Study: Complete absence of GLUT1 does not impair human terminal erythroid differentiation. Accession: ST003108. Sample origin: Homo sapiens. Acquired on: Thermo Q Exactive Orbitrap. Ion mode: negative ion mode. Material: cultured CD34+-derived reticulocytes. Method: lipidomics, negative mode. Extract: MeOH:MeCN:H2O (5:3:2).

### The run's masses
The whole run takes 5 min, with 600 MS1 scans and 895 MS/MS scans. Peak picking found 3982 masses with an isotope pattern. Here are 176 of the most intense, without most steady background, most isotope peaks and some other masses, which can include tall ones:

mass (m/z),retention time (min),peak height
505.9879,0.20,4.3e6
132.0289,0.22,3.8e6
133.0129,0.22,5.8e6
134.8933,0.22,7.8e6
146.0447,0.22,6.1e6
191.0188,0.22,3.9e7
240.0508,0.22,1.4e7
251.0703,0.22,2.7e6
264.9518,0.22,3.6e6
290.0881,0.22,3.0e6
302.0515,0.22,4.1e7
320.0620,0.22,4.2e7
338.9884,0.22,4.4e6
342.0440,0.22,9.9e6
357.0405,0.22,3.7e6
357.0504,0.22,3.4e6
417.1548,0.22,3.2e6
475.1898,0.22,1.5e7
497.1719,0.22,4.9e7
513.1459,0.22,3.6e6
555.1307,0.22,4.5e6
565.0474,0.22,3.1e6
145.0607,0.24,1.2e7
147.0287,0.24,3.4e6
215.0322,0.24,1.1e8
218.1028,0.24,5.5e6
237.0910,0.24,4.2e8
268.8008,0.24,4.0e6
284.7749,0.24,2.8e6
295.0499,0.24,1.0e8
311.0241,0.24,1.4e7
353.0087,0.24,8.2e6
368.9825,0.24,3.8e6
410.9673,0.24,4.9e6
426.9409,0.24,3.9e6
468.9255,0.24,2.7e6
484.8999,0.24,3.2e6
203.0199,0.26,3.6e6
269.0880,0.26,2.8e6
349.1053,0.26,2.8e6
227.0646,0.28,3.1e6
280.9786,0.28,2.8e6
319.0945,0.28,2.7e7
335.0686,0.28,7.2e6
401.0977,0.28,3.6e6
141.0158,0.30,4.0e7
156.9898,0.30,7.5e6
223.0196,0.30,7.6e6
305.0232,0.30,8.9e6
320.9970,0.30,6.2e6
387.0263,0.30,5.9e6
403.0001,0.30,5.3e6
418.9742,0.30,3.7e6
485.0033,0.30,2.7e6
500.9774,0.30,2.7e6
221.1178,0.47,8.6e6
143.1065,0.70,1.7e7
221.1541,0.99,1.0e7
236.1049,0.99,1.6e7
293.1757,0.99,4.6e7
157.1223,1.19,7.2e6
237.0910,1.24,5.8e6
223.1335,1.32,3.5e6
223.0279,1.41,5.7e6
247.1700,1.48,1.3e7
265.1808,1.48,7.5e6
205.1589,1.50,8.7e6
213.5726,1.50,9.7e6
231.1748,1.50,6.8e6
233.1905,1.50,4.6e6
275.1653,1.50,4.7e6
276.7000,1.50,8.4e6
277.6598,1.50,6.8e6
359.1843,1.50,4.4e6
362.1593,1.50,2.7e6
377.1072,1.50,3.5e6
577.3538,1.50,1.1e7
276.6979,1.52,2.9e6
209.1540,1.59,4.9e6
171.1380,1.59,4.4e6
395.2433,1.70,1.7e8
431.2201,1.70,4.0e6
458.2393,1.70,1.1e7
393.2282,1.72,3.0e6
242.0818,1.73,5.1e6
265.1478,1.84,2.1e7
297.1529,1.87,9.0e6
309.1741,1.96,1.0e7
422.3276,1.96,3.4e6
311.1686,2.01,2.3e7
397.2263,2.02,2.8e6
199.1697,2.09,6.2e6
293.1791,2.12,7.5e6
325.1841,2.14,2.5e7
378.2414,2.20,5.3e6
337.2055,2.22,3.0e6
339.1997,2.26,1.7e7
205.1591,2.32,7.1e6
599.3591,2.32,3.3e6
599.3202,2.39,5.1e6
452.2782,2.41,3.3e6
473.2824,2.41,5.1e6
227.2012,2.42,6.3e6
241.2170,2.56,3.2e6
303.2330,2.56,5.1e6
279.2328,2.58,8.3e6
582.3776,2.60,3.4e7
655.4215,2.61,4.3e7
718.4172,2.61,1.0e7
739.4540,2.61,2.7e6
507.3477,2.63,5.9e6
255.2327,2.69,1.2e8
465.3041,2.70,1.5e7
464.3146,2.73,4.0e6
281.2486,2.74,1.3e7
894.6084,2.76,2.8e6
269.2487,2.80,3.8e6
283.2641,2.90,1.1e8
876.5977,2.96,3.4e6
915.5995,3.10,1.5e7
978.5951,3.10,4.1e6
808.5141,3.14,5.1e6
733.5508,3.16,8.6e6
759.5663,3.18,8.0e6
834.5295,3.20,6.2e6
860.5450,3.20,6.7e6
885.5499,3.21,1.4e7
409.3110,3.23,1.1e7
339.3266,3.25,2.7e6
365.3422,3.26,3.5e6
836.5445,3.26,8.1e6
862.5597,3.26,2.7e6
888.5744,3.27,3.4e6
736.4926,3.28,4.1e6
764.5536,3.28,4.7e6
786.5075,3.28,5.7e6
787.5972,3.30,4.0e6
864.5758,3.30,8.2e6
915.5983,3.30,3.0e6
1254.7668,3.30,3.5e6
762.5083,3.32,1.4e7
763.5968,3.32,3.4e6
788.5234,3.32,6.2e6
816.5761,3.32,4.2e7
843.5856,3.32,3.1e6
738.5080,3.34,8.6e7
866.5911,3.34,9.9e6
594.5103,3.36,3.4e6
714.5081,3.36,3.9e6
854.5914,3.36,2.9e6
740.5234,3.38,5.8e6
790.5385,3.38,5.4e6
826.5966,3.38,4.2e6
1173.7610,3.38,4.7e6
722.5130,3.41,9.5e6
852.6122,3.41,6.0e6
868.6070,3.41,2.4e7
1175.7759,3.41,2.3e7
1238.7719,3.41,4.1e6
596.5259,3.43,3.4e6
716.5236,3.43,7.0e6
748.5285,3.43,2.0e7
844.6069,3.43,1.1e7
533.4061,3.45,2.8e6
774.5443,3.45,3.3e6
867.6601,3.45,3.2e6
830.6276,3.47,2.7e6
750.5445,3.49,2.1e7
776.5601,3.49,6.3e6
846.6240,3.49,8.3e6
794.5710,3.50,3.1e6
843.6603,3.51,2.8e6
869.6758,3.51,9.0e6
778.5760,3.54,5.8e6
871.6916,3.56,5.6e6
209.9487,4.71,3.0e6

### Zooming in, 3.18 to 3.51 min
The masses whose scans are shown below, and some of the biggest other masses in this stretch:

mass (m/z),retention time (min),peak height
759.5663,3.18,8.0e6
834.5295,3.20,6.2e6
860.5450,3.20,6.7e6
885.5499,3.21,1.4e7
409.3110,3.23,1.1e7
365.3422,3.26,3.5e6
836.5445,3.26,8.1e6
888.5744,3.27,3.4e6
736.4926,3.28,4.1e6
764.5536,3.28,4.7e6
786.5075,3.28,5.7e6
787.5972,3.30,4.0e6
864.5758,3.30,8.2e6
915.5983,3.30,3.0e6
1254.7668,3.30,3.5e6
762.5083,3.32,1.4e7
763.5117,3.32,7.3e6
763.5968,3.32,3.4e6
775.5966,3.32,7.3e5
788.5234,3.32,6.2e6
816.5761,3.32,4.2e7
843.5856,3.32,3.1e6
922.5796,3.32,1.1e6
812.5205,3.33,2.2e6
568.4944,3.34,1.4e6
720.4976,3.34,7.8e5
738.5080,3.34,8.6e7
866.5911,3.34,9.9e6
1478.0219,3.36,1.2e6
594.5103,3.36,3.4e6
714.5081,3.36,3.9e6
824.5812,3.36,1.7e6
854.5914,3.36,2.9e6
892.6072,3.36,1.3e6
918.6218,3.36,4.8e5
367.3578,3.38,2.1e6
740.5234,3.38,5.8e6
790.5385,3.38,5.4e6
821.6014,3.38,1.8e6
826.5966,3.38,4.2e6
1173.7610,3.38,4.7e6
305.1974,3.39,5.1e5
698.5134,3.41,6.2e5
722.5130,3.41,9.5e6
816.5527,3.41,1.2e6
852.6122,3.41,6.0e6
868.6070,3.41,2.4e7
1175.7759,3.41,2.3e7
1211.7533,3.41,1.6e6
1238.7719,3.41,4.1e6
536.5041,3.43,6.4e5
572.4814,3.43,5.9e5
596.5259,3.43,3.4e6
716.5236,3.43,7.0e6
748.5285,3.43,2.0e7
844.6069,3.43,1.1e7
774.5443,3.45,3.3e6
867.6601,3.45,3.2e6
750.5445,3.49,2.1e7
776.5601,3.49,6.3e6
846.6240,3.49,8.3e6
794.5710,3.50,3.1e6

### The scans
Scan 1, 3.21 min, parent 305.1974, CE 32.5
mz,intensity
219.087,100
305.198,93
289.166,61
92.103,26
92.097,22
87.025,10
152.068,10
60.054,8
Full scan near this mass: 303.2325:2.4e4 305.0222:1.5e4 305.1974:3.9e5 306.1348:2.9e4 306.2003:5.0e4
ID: Ranked ion formulas (unconfirmed): C16H25N4O2-, score 0.09.

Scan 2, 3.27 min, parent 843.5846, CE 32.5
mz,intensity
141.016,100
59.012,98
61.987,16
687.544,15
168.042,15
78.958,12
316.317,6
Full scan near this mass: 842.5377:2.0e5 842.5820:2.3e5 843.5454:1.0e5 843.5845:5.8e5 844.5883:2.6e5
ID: Tentative composition C43H85N2NaO10P-. Another ion of the same compound would help confirm this.

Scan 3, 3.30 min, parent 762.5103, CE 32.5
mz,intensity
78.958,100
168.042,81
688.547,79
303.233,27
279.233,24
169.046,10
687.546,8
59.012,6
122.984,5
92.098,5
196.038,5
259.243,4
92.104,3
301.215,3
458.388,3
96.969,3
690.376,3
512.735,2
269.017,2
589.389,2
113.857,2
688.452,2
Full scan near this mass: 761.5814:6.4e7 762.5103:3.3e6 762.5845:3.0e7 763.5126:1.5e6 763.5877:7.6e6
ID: Tentative composition C43H73NO8P-. Some main peaks are unassigned, so the spectrum may be mixed. The spectrum may be mixed.

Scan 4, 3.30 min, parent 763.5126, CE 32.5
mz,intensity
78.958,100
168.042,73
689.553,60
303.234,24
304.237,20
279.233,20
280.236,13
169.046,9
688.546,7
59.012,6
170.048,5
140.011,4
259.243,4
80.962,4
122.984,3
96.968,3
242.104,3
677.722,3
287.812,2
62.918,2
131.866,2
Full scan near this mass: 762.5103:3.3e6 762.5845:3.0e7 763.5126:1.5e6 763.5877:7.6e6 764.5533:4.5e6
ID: Tentative composition C43H73NO8P-. What was isolated is the M+1 isotope of that ion. The spectrum may be mixed.

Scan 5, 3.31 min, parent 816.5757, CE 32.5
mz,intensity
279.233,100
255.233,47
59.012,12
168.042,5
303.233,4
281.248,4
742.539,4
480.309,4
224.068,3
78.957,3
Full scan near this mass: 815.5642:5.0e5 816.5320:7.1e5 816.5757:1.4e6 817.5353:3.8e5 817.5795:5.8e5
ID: phosphatidylcholine; PC 16:0_18:2; C42H80NO8P; [M+CH3COO]-.
Peaks:
  281.248 C18H33O2-
  279.233 C18H31O2-
  255.233 C16H31O2-
  168.042 C4H11NO4P-

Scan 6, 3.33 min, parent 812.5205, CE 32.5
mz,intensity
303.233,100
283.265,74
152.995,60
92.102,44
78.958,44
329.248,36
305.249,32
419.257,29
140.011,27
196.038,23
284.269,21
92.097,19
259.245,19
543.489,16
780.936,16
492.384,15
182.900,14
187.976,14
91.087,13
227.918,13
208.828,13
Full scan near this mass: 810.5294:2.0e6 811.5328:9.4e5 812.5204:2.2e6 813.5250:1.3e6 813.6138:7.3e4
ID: Tentative composition C45H76NNaO8P-. Another ion of the same compound would help confirm this.

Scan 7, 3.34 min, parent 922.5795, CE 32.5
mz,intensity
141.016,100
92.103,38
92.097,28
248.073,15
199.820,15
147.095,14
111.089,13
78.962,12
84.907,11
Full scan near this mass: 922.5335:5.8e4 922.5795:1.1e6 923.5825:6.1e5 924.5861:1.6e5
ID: The ion is C48H86NNaO12P-. Another ion of the same compound would help confirm this.

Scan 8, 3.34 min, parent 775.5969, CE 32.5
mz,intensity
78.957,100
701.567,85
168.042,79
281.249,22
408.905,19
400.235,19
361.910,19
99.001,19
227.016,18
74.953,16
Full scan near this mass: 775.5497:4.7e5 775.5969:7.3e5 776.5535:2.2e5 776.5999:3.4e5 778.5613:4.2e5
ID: The ion is C42H84N2O8P-.

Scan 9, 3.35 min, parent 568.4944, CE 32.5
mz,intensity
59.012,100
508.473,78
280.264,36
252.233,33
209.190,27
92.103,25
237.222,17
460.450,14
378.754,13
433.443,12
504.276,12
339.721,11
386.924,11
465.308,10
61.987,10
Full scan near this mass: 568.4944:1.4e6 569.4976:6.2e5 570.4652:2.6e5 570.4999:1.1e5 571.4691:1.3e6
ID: The ion is C34H66NO5-. Class: Sphingolipids.
Peaks:
  508.473 C32H62NO3- (loss of C2H4O2)
  460.450 C31H58NO- (loss of C3H8O4)
  280.264 C18H34NO-
  252.233 C16H30NO-
  237.222 C16H29O-
  209.190 C14H25O-

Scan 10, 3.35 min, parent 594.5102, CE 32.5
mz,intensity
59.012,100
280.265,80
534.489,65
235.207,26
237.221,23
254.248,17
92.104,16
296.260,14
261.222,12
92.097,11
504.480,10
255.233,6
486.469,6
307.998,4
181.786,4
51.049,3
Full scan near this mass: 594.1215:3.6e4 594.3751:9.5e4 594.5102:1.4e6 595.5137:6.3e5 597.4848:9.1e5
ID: The ion is C36H68NO5-.

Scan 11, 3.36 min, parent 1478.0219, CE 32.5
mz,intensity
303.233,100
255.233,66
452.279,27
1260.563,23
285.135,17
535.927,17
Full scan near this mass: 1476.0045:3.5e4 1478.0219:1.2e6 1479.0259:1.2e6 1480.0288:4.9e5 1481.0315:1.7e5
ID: Likely the lipid PE 36:4 (C41H74NO8P, [2M-H]-). Another ion of the same compound would help confirm this.
Peaks:
  452.279 C28H38NO4-
  303.233 C20H31O2-
  255.233 C16H31O2-

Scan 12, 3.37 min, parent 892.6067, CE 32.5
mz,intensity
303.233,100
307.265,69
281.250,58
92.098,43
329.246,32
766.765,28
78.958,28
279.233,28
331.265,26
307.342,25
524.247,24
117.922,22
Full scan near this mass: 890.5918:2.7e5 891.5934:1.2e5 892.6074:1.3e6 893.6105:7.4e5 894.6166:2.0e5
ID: A weak lead: PS 44:5, C50H88NO10P, [M-H]-.

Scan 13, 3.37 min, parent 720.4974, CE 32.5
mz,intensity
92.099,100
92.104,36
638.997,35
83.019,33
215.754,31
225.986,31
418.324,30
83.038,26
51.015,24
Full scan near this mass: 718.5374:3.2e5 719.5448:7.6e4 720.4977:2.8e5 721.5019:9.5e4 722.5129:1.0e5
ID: The ion is C41H71NO7P-. A better scan would help confirm this. Some main peaks are unassigned, so the spectrum may be mixed.

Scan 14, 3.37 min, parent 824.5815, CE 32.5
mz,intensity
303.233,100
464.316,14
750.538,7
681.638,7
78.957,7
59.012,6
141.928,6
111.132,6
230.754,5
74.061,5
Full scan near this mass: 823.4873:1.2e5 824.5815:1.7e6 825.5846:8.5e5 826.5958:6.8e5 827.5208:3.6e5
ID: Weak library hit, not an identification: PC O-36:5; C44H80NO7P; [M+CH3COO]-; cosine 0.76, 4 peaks.

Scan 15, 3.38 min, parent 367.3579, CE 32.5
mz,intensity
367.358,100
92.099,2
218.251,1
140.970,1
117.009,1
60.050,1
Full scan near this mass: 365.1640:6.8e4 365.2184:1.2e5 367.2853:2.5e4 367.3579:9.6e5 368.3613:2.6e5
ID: Tentative composition C24H47O2-.

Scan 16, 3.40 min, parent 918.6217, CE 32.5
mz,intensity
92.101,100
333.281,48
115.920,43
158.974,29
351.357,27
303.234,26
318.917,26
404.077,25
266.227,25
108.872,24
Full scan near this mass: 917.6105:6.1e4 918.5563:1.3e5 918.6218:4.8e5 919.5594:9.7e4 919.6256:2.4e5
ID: Tentative composition C50H90NNaO10P-. Another ion of the same compound would help confirm this. Some main peaks are unassigned, so the spectrum may be mixed.

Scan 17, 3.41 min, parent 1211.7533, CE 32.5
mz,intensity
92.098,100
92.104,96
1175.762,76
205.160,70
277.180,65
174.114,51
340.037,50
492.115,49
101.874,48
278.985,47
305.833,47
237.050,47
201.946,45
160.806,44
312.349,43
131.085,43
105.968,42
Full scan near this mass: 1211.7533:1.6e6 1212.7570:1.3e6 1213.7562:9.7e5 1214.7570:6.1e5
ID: Tentative composition C73H108ClO12-. Another ion of the same compound would help confirm this. Some main peaks are unassigned, so the spectrum may be mixed.

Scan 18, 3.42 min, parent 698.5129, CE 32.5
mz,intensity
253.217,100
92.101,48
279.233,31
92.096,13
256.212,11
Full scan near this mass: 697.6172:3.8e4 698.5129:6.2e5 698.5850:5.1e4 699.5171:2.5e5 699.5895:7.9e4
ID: Ion C39H73NO7P-, likely [M-H]- of C39H74NO7P; structure open. Class: Glycerophospholipids.
Peaks:
  279.233 C18H31O2-
  253.217 C16H29O2-

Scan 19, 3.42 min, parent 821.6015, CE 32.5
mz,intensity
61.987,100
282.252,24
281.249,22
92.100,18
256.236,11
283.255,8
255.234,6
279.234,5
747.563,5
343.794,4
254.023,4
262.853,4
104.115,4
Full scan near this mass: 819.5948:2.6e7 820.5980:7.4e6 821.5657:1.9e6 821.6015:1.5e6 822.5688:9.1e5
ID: Tentative composition C43H86N2O10P-. Another ion of the same compound would help confirm this. The spectrum may be mixed.

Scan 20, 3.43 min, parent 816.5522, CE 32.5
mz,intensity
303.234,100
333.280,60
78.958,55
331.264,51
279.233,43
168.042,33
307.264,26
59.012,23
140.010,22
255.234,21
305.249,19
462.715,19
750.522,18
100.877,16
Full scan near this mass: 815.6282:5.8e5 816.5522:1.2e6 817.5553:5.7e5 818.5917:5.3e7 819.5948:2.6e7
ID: The ion is C45H80NNaO8P-. Another ion of the same compound would help confirm this.

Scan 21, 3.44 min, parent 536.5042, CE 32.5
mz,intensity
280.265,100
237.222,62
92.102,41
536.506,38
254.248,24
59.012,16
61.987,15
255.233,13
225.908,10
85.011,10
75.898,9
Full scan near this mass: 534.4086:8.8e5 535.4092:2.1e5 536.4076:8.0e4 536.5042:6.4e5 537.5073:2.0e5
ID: The ion is C34H66NO3-.

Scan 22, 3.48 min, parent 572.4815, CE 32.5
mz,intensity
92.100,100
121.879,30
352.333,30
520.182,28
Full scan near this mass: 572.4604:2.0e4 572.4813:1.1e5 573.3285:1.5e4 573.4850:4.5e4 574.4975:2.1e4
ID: Comes out with scan 21, and together they fit one molecule, C34H67NO3, as [M-H]- there and [M+Cl]- here. The ion is then C34H67ClNO3-.

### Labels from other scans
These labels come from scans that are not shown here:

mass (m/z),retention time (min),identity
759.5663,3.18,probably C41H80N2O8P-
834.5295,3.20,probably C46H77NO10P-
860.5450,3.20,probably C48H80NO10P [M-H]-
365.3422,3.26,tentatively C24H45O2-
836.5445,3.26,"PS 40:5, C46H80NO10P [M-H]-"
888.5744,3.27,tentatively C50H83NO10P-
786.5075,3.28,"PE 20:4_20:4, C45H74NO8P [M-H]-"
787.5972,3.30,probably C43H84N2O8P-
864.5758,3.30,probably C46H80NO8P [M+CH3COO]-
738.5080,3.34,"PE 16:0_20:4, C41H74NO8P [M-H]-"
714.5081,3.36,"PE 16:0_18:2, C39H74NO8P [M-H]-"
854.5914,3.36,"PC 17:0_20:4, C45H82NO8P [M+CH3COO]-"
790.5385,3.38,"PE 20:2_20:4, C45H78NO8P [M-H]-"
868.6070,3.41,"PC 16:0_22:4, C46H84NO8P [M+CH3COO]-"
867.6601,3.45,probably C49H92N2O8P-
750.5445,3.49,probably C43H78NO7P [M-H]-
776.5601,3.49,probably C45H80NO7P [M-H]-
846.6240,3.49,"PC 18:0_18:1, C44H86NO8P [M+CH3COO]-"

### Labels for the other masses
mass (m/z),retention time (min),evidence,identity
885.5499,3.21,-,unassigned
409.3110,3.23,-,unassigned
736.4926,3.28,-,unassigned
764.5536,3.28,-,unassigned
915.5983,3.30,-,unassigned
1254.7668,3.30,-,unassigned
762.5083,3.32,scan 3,tentatively C43H73NO8P- (the spectrum may be mixed)
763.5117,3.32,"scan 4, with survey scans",probably an isotope peak of 762.5083
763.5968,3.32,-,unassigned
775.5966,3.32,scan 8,probably C42H84N2O8P-
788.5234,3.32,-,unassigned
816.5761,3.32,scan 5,"PC 16:0_18:2, C42H80NO8P [M+CH3COO]-"
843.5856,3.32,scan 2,tentatively C43H85N2NaO10P-
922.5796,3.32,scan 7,probably C48H86NNaO12P-
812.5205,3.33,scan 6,tentatively C45H76NNaO8P-
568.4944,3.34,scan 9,C34H66NO5-
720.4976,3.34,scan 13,probably C41H71NO7P- (the spectrum may be mixed)
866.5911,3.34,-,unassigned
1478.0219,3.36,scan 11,"likely PE 36:4, C41H74NO8P [2M-H]-"
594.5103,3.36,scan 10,probably C36H68NO5-
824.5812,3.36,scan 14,unassigned
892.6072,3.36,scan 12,"tentatively PS 44:5, C50H88NO10P [M-H]-"
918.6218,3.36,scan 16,tentatively C50H90NNaO10P- (the spectrum may be mixed)
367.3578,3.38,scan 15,tentatively C24H47O2-
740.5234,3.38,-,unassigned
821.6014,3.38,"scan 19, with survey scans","probably an isotope peak of 818.5917, and not the ion that its scan alone suggests"
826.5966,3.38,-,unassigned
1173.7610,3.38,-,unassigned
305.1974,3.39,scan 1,unassigned
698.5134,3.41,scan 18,probably C39H74NO7P [M-H]-
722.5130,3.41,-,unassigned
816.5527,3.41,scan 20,probably C45H80NNaO8P-
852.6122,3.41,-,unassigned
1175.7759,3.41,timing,probably [M-H]- of the molecule that gives 1211.7533 (tentatively C73H108O12)
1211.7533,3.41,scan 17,"tentatively C73H108ClO12- (the spectrum may be mixed), which with 1175.7759 and 1238.7719 fits [M+Cl]- of C73H108O12"
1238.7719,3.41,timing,probably [M+NO3]- of the molecule that gives 1211.7533 (tentatively C73H108O12)
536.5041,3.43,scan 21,"probably C34H66NO3-, which with 596.5259 and 572.4814 fits [M-H]- of C34H67NO3"
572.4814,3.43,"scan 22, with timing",probably [M+Cl]- of the molecule that gives 536.5041 (C34H67NO3)
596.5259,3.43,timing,probably [M+CH3COO]- of the molecule that gives 536.5041 (C34H67NO3)
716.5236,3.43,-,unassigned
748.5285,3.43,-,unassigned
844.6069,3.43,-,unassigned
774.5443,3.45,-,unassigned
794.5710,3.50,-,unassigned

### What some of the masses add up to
- At 3.41 min, 3 masses probably come from one molecule, C73H108O12: 1211.7533 [M+Cl]-, 1175.7759 [M-H]- and 1238.7719 [M+NO3]-.
- At 3.43 min, 3 masses probably come from one molecule, C34H67NO3: 536.5041 [M-H]-, 596.5259 [M+CH3COO]- and 572.4814 [M+Cl]-.